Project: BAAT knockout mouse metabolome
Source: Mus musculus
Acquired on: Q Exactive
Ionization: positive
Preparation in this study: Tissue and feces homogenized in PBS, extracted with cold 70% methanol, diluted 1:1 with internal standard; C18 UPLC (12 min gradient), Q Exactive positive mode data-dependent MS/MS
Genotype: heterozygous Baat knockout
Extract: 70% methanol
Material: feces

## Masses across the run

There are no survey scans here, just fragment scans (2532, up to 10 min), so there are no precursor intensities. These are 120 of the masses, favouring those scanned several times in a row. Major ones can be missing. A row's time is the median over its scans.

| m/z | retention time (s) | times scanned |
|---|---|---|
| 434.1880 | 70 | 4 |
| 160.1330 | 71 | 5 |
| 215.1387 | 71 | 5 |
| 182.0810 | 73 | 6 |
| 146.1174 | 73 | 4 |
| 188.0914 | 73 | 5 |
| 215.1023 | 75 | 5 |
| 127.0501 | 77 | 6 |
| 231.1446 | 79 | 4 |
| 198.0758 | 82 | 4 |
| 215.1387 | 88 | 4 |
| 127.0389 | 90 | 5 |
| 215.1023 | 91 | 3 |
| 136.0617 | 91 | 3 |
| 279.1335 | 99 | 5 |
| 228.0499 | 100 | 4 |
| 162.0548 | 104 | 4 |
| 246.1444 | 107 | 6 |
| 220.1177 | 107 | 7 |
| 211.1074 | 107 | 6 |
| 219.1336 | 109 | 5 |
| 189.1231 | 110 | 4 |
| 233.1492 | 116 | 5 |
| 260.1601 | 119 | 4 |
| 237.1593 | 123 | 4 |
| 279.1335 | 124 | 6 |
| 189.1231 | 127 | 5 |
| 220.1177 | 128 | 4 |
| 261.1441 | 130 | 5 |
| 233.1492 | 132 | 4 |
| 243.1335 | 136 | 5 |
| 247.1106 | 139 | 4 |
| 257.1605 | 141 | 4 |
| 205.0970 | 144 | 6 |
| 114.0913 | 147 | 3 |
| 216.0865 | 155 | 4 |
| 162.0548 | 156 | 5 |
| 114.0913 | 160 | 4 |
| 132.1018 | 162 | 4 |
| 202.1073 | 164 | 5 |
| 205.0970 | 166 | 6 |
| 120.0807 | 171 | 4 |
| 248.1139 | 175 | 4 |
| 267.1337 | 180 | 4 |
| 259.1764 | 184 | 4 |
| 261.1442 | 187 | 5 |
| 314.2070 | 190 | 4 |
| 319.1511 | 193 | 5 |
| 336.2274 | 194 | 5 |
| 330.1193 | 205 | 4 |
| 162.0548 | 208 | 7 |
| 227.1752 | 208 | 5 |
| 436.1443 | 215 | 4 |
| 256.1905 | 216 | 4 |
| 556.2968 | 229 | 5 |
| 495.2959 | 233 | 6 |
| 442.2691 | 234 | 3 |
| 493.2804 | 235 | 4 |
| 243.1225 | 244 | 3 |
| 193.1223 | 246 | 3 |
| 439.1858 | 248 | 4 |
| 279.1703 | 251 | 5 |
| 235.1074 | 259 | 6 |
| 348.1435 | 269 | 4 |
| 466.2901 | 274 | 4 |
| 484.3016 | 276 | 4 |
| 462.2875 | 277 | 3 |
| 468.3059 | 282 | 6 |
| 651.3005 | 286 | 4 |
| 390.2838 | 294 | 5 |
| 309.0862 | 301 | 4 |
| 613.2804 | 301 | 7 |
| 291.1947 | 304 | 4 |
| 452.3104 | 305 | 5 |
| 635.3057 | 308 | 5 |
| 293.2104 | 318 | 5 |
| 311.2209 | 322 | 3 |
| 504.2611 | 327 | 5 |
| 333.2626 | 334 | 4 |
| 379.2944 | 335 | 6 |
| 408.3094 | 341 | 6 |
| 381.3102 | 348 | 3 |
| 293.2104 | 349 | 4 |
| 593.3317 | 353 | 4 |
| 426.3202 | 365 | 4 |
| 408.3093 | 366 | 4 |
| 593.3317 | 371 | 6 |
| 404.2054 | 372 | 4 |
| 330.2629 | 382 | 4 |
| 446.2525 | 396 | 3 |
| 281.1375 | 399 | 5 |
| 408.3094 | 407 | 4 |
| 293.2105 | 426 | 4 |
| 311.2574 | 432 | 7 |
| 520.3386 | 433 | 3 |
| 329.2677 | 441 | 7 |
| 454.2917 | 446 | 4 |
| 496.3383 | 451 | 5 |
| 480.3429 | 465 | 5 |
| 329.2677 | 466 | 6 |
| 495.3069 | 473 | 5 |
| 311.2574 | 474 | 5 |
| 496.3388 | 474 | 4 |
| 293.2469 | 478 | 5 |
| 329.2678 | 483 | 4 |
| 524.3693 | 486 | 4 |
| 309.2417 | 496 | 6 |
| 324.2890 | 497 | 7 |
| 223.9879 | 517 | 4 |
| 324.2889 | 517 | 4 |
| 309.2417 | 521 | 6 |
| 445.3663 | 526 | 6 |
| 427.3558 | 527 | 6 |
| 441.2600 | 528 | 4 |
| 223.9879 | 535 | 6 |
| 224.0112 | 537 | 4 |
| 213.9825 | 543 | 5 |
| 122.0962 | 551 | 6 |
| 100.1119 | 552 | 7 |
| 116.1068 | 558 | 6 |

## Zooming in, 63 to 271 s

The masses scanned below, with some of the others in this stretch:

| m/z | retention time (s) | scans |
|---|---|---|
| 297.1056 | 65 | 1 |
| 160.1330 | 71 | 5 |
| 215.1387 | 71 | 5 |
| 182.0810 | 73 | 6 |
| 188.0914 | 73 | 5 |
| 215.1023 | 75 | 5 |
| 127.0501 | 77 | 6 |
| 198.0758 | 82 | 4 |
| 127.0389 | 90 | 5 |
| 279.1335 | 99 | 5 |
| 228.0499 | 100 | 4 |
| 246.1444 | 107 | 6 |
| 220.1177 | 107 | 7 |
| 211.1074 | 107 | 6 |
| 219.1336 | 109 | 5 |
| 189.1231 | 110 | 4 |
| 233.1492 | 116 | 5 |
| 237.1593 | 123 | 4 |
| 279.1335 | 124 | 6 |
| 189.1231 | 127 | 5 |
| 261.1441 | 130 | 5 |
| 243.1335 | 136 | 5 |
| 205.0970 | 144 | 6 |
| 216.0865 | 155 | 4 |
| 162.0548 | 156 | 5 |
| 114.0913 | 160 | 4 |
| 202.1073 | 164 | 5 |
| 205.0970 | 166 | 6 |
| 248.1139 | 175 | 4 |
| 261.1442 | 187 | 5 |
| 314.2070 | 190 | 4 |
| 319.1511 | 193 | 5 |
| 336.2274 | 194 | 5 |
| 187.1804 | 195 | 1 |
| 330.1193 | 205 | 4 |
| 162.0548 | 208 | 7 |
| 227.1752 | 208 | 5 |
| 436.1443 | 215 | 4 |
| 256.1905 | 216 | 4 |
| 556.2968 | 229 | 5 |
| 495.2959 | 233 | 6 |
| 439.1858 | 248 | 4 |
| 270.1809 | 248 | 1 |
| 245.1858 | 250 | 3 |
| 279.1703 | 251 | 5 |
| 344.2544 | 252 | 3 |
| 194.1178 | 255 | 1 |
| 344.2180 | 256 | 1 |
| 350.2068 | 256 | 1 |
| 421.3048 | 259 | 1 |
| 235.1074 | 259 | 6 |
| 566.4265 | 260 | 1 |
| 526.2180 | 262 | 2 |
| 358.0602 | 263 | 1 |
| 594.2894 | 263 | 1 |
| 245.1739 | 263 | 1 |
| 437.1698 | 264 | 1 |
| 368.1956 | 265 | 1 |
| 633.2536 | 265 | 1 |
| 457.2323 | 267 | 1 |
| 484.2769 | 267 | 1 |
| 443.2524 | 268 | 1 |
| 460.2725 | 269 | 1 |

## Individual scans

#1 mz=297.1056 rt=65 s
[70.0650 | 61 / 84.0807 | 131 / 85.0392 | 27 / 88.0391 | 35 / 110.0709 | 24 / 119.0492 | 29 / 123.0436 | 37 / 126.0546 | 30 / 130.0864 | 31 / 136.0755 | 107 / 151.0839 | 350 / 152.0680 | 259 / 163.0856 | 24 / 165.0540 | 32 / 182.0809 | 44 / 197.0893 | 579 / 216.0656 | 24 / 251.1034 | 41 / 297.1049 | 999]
Ion C11H18N2NaO6+, likely [M+Na]+ of C11H18N2O6; structure open. Likely class: Carboxylic acids and derivatives.
Fragment ions:
m/z 70.0650 C4H8N+
m/z 84.0807 C5H10N+
m/z 85.0392 C3H5N2O+
m/z 88.0391 C3H6NO2+
m/z 119.0492 C8H7O+
m/z 123.0436 C7H7O2+
m/z 126.0546 C6H8NO2+
m/z 130.0864 C6H12NO2+
m/z 136.0755 C8H10NO+
m/z 151.0839 C6H12N2NaO+
m/z 152.0680 C6H11NNaO2+
m/z 163.0856 C9H11N2O+
m/z 165.0540 C9H9O3+
m/z 182.0809 C9H12NO3+
m/z 197.0893 C7H14N2NaO3+
m/z 297.1049 C11H18N2NaO6+ precursor

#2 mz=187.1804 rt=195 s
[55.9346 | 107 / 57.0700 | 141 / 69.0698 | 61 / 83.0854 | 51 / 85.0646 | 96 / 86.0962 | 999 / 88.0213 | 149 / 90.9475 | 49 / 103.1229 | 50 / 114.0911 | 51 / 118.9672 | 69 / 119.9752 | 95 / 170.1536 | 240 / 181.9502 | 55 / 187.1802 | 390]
Ion C10H23N2O+, likely [M+H]+ of C10H22N2O; structure open.
Fragment ions:
m/z 57.0700 C4H9+
m/z 69.0698 C5H9+
m/z 83.0854 C6H11+
m/z 85.0646 C5H9O+
m/z 86.0962 C5H12N+
m/z 103.1229 C5H15N2+ (C5H8O lost)
m/z 114.0911 C6H12NO+ (C4H11N lost)
m/z 170.1536 C10H20NO+ (NH3 lost)
m/z 187.1802 C10H23N2O+ precursor

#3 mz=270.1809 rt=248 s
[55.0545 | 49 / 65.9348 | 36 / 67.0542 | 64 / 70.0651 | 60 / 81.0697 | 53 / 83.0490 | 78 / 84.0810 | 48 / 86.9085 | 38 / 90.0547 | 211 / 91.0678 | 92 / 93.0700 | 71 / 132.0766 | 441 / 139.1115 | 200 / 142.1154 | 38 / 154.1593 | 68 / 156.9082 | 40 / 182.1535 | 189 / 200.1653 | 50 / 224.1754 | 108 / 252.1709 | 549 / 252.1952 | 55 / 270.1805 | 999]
Best ion formula, uncertain: C13H24N3O3+. Likely class: Carboxylic acids and derivatives.
Fragment ions:
m/z 55.0545 C4H7+
m/z 67.0542 C5H7+
m/z 70.0651 C4H8N+
m/z 81.0697 C6H9+
m/z 83.0490 C5H7O+
m/z 84.0810 C5H10N+
m/z 90.0547 C3H8NO2+
m/z 93.0700 C7H9+
m/z 132.0766 C4H10N3O2+
m/z 139.1115 C9H15O+
m/z 154.1593 C10H20N+
m/z 182.1535 C11H20NO+ (C2H4N2O2 lost)
m/z 224.1754 C12H22N3O+ (CH2O2 lost)
m/z 252.1709 C13H22N3O2+ (H2O lost)
m/z 270.1805 C13H24N3O3+ precursor

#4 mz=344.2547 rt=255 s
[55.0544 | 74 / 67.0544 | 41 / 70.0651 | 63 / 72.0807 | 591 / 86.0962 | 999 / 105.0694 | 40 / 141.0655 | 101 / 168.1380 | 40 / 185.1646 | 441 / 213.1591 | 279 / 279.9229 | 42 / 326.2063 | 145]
Ion C17H34N3O4+, likely [M+H]+ of C17H33N3O4; structure open. Likely class: Polypeptides.
Fragment ions:
m/z 55.0544 C4H7+
m/z 67.0544 C5H7+
m/z 70.0651 C4H8N+
m/z 72.0807 C4H10N+
m/z 86.0962 C5H12N+
m/z 105.0694 C8H9+
m/z 141.0655 C6H9N2O2+
m/z 168.1380 C10H18NO+
m/z 185.1646 C10H21N2O+
m/z 213.1591 C11H21N2O2+
Chance of each structure for C17H33N3O4 [M+H]+:
Val-Ile-Ile, CCC(C)C(NC(=O)C(NC(=O)C(N)C(C)C)C(C)CC)C(=O)O: 0.06
Val-Ile-Leu, CCC(C)C(NC(=O)C(N)C(C)C)C(=O)NC(CC(C)C)C(=O)O: 0.04
Val-Leu-Ile, CCC(C)C(NC(=O)C(CC(C)C)NC(=O)C(N)C(C)C)C(=O)O: 0.03
none of these: 0.87

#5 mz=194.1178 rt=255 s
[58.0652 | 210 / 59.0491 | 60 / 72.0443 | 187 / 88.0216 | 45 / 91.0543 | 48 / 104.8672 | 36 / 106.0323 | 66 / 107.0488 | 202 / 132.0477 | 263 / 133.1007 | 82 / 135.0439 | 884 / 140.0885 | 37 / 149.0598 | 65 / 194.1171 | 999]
[M]+ of C11H16NO2; best candidate, uncertain: (4-carboxyphenyl)methyl-trimethylazanium, C[N+](C)(C)Cc1ccc(C(=O)O)cc1.
Fragment ions:
m/z 58.0652 C3H8N+
m/z 59.0491 C3H7O+
m/z 72.0443 C3H6NO+
m/z 91.0543 C7H7+
m/z 107.0488 C7H7O+ (C4H9NO lost)
m/z 133.1007 C10H13+ (CH3NO2 lost)
m/z 135.0439 C8H7O2+ (C3H9N lost)
m/z 149.0598 C9H9O2+ (C2H7N lost)
m/z 194.1171 C11H16NO2+ precursor
Chance of each structure for C11H16NO2 [M]+:
(4-carboxyphenyl)methyl-trimethylazanium, C[N+](C)(C)Cc1ccc(C(=O)O)cc1: 0.53
(3-carboxyphenyl)methyl-trimethylazanium, C[N+](C)(C)Cc1cccc(C(=O)O)c1: 0.06
none of these: 0.41

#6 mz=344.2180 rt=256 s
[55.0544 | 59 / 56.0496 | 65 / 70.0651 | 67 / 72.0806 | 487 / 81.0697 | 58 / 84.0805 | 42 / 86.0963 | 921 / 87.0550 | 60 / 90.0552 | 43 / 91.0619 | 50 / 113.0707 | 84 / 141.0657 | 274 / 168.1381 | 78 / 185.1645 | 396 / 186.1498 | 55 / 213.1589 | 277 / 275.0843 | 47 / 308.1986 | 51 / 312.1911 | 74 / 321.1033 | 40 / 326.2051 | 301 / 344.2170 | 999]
Ion C16H30N3O5+, likely [M+H]+ of C16H29N3O5; structure open.
Fragment ions:
m/z 55.0544 C4H7+
m/z 56.0496 C3H6N+
m/z 70.0651 C4H8N+
m/z 72.0806 C4H10N+
m/z 81.0697 C6H9+
m/z 84.0805 C5H10N+
m/z 86.0963 C5H12N+
m/z 87.0550 C3H7N2O+
m/z 90.0552 C3H8NO2+
m/z 113.0707 C5H9N2O+
m/z 141.0657 C6H9N2O2+
m/z 168.1381 C10H18NO+
m/z 185.1645 C10H21N2O+
m/z 213.1589 C11H21N2O2+
m/z 312.1911 C15H26N3O4+ (CH4O lost)
m/z 344.2170 C16H30N3O5+ precursor

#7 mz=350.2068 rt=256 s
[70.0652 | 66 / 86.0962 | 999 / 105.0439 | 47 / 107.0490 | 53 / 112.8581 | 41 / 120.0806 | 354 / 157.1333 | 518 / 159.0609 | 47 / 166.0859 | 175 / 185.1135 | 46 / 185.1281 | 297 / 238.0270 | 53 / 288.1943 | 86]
[M+H]+ of C18H27N3O4; probably Ile-Ala-Phe, CCC(C)C(N)C(=O)NC(C)C(=O)NC(Cc1ccccc1)C(=O)O or a near isomer. Likely class: Polypeptides.
Fragment ions:
m/z 70.0652 C4H8N+
m/z 86.0962 C5H12N+
m/z 105.0439 C6H5N2+
m/z 107.0490 C7H7O+
m/z 120.0806 C8H10N+
m/z 157.1333 C8H17N2O+
m/z 166.0859 C9H12NO2+
m/z 185.1281 C9H17N2O2+

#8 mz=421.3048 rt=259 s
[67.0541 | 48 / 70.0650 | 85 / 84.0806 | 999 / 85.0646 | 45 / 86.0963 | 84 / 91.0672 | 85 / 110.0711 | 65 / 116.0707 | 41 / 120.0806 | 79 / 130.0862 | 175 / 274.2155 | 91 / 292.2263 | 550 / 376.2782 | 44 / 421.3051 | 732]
Best ion formula, uncertain: C24H41N2O4+.
Fragment ions:
m/z 67.0541 C5H7+
m/z 70.0650 C4H8N+
m/z 84.0806 C5H10N+
m/z 85.0646 C5H9O+
m/z 86.0963 C5H12N+
m/z 116.0707 C5H10NO2+
m/z 120.0806 C8H10N+
m/z 130.0862 C6H12NO2+
m/z 274.2155 C18H28NO+
m/z 292.2263 C18H30NO2+
m/z 421.3051 C24H41N2O4+ precursor

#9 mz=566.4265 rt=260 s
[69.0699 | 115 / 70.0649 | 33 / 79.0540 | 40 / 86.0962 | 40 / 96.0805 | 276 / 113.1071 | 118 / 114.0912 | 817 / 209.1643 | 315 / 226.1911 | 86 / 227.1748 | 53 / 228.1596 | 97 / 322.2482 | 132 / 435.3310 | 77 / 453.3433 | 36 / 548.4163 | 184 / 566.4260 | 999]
Best ion formula, uncertain: C30H56N5O5+. Likely class: Lactams.
Fragment ions:
m/z 69.0699 C5H9+
m/z 70.0649 C4H8N+
m/z 79.0540 C6H7+
m/z 86.0962 C5H12N+
m/z 96.0805 C6H10N+
m/z 113.1071 C6H13N2+
m/z 114.0912 C6H12NO+
m/z 209.1643 C12H21N2O+
m/z 226.1911 C12H24N3O+
m/z 227.1748 C12H23N2O2+
m/z 228.1596 C12H22NO3+
m/z 322.2482 C18H32N3O2+
m/z 435.3310 C24H43N4O3+
m/z 453.3433 C24H45N4O4+
m/z 548.4163 C30H54N5O4+ (H2O lost)
m/z 566.4260 C30H56N5O5+ precursor
Chance of each structure for C30H55N5O5 [M+H]+:
O=C1CCCCCNC(=O)CCCCCNC(=O)CCCCCNC(=O)CCCCCNC(=O)CCCCCN1: 0.48
none of these: 0.52

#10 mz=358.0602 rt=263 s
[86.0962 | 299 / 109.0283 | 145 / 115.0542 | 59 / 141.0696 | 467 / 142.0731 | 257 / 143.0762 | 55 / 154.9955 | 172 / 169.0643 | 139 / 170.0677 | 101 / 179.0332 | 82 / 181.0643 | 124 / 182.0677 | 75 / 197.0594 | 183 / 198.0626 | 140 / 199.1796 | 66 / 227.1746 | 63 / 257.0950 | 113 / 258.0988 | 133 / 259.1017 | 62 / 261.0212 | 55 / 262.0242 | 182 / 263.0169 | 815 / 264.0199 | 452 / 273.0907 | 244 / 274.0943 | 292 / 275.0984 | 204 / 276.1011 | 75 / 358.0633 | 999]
Reads as metal adduct ion.

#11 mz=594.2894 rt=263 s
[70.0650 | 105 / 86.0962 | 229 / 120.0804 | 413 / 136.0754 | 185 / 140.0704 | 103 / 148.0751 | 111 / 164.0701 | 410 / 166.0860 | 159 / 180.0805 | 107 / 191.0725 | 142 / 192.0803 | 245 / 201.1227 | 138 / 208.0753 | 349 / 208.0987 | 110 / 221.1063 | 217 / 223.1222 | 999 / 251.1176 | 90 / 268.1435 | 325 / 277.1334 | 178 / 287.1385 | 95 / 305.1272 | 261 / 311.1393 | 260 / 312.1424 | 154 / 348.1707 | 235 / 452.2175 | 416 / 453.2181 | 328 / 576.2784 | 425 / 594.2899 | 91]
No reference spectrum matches. Formula: undetermined. Neutral losses: H2O to 576.2784. Low-mass fragments fit 140.0704 C7H10NO2+, 136.0754 C8H10NO+, 120.0804 C8H10N+, 86.0962 C5H12N+, 70.0650 C4H8N+. Commonly read as 136.0754 (tyrosine immonium), 120.0804 (phenylalanine immonium), 86.0962 (leucine or isoleucine immonium), though other structures fit.

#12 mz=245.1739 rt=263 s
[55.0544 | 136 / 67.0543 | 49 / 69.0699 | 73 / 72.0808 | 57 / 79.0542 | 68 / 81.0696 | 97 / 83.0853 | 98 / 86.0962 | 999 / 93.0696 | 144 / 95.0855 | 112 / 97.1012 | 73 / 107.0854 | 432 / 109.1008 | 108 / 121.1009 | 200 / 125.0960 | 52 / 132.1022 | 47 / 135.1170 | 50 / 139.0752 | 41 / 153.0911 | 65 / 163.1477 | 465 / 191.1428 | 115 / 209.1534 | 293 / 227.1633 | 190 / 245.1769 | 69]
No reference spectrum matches. Formula: undetermined. Neutral losses: H2O to 227.1633, 2 H2O to 209.1534, 3 H2O to 191.1428. Low-mass fragments fit 125.0960 C8H13O+, 109.1008 C8H13+, 97.1012 C7H13+, 95.0855 C7H11+, 86.0962 C5H12N+, 83.0853 C6H11+, 81.0696 C6H9+, 72.0808 C4H10N+, 69.0699 C5H9+, 55.0544 C4H7+. Commonly read as 86.0962 (leucine or isoleucine immonium), though other structures fit.

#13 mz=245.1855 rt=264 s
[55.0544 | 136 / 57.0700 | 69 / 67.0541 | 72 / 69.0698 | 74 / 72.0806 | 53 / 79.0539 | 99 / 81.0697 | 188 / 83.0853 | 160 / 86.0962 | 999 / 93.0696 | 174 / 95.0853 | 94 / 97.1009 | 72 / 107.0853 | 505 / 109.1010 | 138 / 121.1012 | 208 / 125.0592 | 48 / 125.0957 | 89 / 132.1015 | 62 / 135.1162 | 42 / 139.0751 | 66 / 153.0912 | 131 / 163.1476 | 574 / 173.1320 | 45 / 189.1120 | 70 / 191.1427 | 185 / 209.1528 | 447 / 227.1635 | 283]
Tentatively Leucylleucine, CC(C)CC(N)C(=O)NC(CC(C)C)C(=O)O or a related isomer (C12H24N2O3, [M+H]+). Likely class: Carboxylic acids and derivatives.
Fragment ions:
m/z 55.0544 C4H7+
m/z 57.0700 C4H9+
m/z 67.0541 C5H7+
m/z 69.0698 C5H9+
m/z 72.0806 C4H10N+
m/z 79.0539 C6H7+
m/z 81.0697 C6H9+
m/z 83.0853 C6H11+
m/z 86.0962 C5H12N+
m/z 93.0696 C7H9+
m/z 95.0853 C7H11+
m/z 97.1009 C7H13+
m/z 107.0853 C8H11+
m/z 109.1010 C8H13+
m/z 121.1012 C9H13+
m/z 125.0592 C7H9O2+
m/z 125.0957 C8H13O+
m/z 132.1015 C6H14NO2+
m/z 135.1162 C10H15+
m/z 153.0912 C9H13O2+
Chance of each structure for C12H24N2O3 [M+H]+:
Leucylleucine, CC(C)CC(N)C(=O)NC(CC(C)C)C(=O)O: 0.07
H-Leu-Ile-OH, CCC(C)C(NC(=O)C(N)CC(C)C)C(=O)O: 0.05
Isoleucylisoleucine, CCC(C)C(N)C(=O)NC(C(=O)O)C(C)CC: 0.04
none of these: 0.84

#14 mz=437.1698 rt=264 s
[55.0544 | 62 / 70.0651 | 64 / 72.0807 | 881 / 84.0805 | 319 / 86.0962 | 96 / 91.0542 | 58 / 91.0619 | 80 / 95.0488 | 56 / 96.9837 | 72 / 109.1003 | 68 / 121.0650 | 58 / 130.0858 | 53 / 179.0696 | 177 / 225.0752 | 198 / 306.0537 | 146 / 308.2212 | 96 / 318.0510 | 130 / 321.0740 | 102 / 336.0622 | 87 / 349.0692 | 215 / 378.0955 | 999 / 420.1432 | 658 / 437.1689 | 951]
Ion C24H25N2O6+, likely [M+H]+ of C24H24N2O6; structure open.
Fragment ions:
m/z 55.0544 C4H7+
m/z 70.0651 C4H8N+
m/z 72.0807 C4H10N+
m/z 84.0805 C5H10N+
m/z 86.0962 C5H12N+
m/z 91.0542 C7H7+
m/z 95.0488 C6H7O+
m/z 109.1003 C8H13+
m/z 121.0650 C8H9O+
m/z 130.0858 C6H12NO2+
m/z 179.0696 C10H11O3+
m/z 225.0752 C11H13O5+
m/z 318.0510 C19H10O5+•
m/z 321.0740 C19H13O5+
m/z 349.0692 C20H13O6+ (C4H12N2 lost)
m/z 378.0955 C21H16NO6+ (C3H9N lost)
m/z 420.1432 C24H22NO6+ (NH3 lost)
m/z 437.1689 C24H25N2O6+ precursor

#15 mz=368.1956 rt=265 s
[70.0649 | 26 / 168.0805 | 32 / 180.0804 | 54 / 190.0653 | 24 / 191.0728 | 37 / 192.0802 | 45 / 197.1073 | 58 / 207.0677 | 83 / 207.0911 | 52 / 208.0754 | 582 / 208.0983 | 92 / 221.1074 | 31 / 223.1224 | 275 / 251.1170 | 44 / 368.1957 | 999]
The ion is C21H26N3O3+. Likely class: Ergoline and derivatives.
Fragment ions:
m/z 70.0649 C4H8N+
m/z 168.0805 C12H10N+
m/z 180.0804 C13H10N+
m/z 190.0653 C14H8N+
m/z 192.0802 C14H10N+
m/z 197.1073 C13H13N2+
m/z 207.0677 C14H9NO+•
m/z 207.0911 C14H11N2+
m/z 208.0754 C14H10NO+
m/z 208.0983 C14H12N2+•
m/z 221.1074 C15H13N2+
m/z 223.1224 C15H15N2+
m/z 251.1170 C16H15N2O+
m/z 368.1957 C21H26N3O3+ precursor

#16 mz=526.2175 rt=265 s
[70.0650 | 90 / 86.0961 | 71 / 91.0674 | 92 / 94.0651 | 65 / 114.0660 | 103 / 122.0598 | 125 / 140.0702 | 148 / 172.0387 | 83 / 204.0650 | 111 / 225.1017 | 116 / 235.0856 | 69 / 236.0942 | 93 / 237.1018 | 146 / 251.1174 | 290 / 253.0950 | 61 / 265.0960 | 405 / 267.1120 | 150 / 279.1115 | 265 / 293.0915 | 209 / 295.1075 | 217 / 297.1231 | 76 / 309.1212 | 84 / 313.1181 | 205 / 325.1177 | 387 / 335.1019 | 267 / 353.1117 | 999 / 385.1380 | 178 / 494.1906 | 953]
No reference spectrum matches. Ranked ion formulas (unconfirmed): C27H32N3O8+, score 0.34. Neutral losses: CH4O to 494.1906. Low-mass fragments fit 140.0702 C7H10NO2+, 122.0598 C7H8NO+, 114.0660 C4H8N3O+, 94.0651 C6H8N+, 86.0961 C5H12N+, 70.0650 C4H8N+.

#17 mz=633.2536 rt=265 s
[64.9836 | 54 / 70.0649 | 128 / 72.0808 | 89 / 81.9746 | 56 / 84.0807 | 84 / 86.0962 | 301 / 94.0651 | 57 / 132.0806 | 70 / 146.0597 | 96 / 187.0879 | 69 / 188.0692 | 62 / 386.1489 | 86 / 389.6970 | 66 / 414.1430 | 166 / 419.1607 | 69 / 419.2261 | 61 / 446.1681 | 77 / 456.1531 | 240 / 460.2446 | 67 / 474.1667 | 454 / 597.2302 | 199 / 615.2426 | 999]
Ion C33H37N4O9+, likely [M+H]+ of C33H36N4O9; structure open.
Fragment ions:
m/z 70.0649 C4H8N+
m/z 72.0808 C4H10N+
m/z 84.0807 C5H10N+
m/z 86.0962 C5H12N+
m/z 94.0651 C6H8N+
m/z 132.0806 C9H10N+
m/z 146.0597 C9H8NO+
m/z 386.1489 C23H20N3O3+
m/z 414.1430 C24H20N3O4+
m/z 419.1607 C24H23N2O5+
m/z 456.1531 C26H22N3O5+
m/z 615.2426 C33H35N4O8+ (H2O lost)

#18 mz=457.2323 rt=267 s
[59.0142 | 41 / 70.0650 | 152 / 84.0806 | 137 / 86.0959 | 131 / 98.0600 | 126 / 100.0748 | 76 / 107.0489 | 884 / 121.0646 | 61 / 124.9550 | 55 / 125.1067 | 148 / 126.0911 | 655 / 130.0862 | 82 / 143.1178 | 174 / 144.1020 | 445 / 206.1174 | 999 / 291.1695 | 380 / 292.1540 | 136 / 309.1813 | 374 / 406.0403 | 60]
Best ion formula, uncertain: C25H33N2O6+.
Fragment ions:
m/z 70.0650 C4H8N+
m/z 84.0806 C5H10N+
m/z 86.0959 C5H12N+
m/z 98.0600 C5H8NO+
m/z 100.0748 C5H10NO+
m/z 107.0489 C7H7O+
m/z 121.0646 C8H9O+
m/z 125.1067 C7H13N2+
m/z 126.0911 C7H12NO+
m/z 130.0862 C6H12NO2+
m/z 143.1178 C7H15N2O+
m/z 144.1020 C7H14NO2+
m/z 206.1174 C12H16NO2+
m/z 291.1695 C16H23N2O3+
m/z 292.1540 C16H22NO4+
m/z 309.1813 C16H25N2O4+
Chance of each structure for C25H32N2O6 [M+H]+:
O=C(O)CCCN(CCCNC(=O)CCc1ccc(O)cc1)C(=O)CCc1ccc(O)cc1 (in silico): 0.12
none of these: 0.88

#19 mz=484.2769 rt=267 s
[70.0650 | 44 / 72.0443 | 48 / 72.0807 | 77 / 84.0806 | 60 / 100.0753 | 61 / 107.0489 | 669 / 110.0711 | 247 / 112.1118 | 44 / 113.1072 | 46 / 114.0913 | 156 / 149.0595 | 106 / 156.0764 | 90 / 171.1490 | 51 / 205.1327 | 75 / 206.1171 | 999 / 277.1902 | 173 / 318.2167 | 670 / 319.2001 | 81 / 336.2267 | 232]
[M+H]+ of C27H37N3O5; best candidate, uncertain: CC(=O)NCCCCN(CCCNC(=O)CCc1ccc(O)cc1)C(=O)CCc1ccc(O)cc1.
Fragment ions:
m/z 70.0650 C4H8N+
m/z 72.0443 C3H6NO+
m/z 72.0807 C4H10N+
m/z 84.0806 C5H10N+
m/z 100.0753 C5H10NO+
m/z 107.0489 C7H7O+
m/z 110.0711 C5H8N3+
m/z 112.1118 C7H14N+
m/z 113.1072 C6H13N2+
m/z 114.0913 C6H12NO+
m/z 149.0595 C9H9O2+
m/z 156.0764 C6H10N3O2+
m/z 171.1490 C9H19N2O+
m/z 205.1327 C12H17N2O+
m/z 206.1171 C12H16NO2+
m/z 277.1902 C16H25N2O2+
m/z 318.2167 C18H28N3O2+
m/z 319.2001 C18H27N2O3+
m/z 336.2267 C18H30N3O3+
Chance of each structure for C27H37N3O5 [M+H]+:
CC(=O)NCCCCN(CCCNC(=O)CCc1ccc(O)cc1)C(=O)CCc1ccc(O)cc1: 0.64
none of these: 0.36

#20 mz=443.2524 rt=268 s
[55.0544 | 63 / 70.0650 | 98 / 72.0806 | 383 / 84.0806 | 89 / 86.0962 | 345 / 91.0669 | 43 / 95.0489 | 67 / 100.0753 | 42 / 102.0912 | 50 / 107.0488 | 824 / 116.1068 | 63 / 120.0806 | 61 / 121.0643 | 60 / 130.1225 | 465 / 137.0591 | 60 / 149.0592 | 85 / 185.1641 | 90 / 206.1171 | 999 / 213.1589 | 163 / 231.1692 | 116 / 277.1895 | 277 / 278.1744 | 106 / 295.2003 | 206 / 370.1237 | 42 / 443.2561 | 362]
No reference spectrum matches. Ranked ion formulas (unconfirmed): C25H35N2O5+, score 0.63. If right, neutral C25H34N2O5, [M+H]+. Under C25H35N2O5+: fragments: 295.2003 C16H27N2O3+, 278.1744 C16H24NO3+, 277.1895 C16H25N2O2+, 231.1692 C11H23N2O3+, 213.1589 C11H21N2O2+, 206.1171 C12H16NO2+, 185.1641 C10H21N2O+, 149.0592 C9H9O2+, 137.0591 C8H9O2+, 130.1225 C7H16NO+, 121.0643 C8H9O+, 120.0806 C8H10N+, 116.1068 C6H14NO+, 107.0488 C7H7O+, 102.0912 C5H12NO+, 100.0753 C5H10NO+, 95.0489 C6H7O+, 86.0962 C5H12N+, 84.0806 C5H10N+, 72.0806 C4H10N+, 70.0650 C4H8N+, 55.0544 C4H7+.

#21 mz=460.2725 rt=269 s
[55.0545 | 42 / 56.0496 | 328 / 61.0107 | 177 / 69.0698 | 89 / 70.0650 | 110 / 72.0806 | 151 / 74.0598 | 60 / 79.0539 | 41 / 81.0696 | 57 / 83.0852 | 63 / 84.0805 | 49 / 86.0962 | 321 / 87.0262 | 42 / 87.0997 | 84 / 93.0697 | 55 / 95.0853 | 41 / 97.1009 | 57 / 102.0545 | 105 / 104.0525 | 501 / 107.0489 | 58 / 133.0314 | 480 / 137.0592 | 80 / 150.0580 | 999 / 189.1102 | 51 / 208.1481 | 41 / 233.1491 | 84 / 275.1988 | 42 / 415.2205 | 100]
Ion C23H42NO6S+, likely [M+H]+ of C23H41NO6S; structure open. Likely class: Carboxylic acids and derivatives.
Fragment ions:
m/z 55.0545 C4H7+
m/z 56.0496 C3H6N+
m/z 61.0107 C2H5S+
m/z 69.0698 C5H9+
m/z 70.0650 C4H8N+
m/z 72.0806 C4H10N+
m/z 74.0598 C3H8NO+
m/z 79.0539 C6H7+
m/z 81.0696 C6H9+
m/z 83.0852 C6H11+
m/z 84.0805 C5H10N+
m/z 86.0962 C5H12N+
m/z 87.0262 C4H7S+
m/z 93.0697 C7H9+
m/z 95.0853 C7H11+
m/z 97.1009 C7H13+
m/z 102.0545 C4H8NO2+
m/z 104.0525 C4H10NS+
m/z 107.0489 C7H7O+
m/z 133.0314 C5H9O2S+
m/z 137.0592 C8H9O2+
m/z 150.0580 C5H12NO2S+

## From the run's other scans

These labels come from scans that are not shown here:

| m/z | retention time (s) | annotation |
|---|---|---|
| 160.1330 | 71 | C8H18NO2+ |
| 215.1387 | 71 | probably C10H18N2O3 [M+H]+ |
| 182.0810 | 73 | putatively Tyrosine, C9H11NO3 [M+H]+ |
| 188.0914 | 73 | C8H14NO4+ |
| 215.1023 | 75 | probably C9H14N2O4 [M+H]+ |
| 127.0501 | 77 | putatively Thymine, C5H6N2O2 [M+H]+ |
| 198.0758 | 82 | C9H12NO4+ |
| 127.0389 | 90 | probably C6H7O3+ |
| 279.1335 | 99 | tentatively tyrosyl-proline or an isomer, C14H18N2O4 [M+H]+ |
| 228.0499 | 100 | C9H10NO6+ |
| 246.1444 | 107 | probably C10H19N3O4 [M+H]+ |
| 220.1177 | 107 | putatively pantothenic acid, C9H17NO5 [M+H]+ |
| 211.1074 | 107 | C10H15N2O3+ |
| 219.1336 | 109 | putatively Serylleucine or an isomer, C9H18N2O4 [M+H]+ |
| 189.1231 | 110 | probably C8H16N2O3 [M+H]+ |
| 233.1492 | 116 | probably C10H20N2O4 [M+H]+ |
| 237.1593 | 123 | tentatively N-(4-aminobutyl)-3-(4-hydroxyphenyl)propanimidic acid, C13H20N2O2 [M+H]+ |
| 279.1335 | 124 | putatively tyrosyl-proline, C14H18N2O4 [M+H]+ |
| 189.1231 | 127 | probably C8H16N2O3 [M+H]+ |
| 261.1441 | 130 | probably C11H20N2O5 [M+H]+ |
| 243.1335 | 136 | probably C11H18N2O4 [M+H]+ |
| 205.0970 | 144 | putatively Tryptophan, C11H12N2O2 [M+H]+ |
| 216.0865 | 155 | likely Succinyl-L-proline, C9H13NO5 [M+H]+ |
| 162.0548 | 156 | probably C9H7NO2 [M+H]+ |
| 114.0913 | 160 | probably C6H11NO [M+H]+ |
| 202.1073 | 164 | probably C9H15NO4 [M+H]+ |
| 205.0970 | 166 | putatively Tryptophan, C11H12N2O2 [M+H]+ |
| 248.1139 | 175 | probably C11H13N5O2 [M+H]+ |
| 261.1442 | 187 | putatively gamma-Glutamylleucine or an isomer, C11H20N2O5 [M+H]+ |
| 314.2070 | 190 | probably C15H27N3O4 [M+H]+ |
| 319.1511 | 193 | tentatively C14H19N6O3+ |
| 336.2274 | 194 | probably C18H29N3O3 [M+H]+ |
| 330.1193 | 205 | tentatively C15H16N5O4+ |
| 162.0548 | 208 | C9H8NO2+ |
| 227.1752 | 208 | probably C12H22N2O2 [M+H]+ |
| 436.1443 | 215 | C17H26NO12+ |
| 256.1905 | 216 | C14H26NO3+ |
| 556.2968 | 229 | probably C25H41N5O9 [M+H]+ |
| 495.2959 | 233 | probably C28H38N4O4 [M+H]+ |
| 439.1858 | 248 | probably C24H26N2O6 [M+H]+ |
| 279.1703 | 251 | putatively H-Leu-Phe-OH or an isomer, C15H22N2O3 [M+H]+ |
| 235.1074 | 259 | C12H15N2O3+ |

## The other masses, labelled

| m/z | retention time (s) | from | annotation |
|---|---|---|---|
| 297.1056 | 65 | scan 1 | probably C11H18N2O6 [M+Na]+ |
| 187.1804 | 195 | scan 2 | probably C10H22N2O [M+H]+ |
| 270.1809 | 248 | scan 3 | tentatively C13H24N3O3+ |
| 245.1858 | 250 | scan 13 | tentatively Leucylleucine or an isomer, C12H24N2O3 [M+H]+ |
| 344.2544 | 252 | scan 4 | probably C17H33N3O4 [M+H]+ |
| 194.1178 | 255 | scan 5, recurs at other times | tentatively (4-carboxyphenyl)methyl-trimethylazanium, C11H16NO2 [M]+, usually a lab contaminant (perhaps background, or a peak's tail) |
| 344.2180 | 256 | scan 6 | probably C16H29N3O5 [M+H]+ |
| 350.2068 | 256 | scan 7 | likely Ile-Ala-Phe or an isomer, C18H27N3O4 [M+H]+ |
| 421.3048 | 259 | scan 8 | tentatively C24H41N2O4+ |
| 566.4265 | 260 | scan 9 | tentatively C30H56N5O5+ |
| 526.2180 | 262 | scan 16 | no label |
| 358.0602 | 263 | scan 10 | probably a metal adduct ion |
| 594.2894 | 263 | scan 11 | no label |
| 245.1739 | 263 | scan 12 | no label |
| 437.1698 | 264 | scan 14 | probably C24H24N2O6 [M+H]+ |
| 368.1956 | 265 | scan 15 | C21H26N3O3+ |
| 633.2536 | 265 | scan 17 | probably C33H36N4O9 [M+H]+ |
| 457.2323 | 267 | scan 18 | tentatively C25H33N2O6+ |
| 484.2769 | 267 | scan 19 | tentatively CC(=O)NCCCCN(CCCNC(=O)CCc1ccc(O)cc1)C(=O)CCc1ccc(O)cc1, C27H37N3O5 [M+H]+ |
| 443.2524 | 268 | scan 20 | no label |
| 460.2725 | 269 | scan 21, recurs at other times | probably C23H41NO6S [M+H]+ (perhaps background, or a peak's tail) |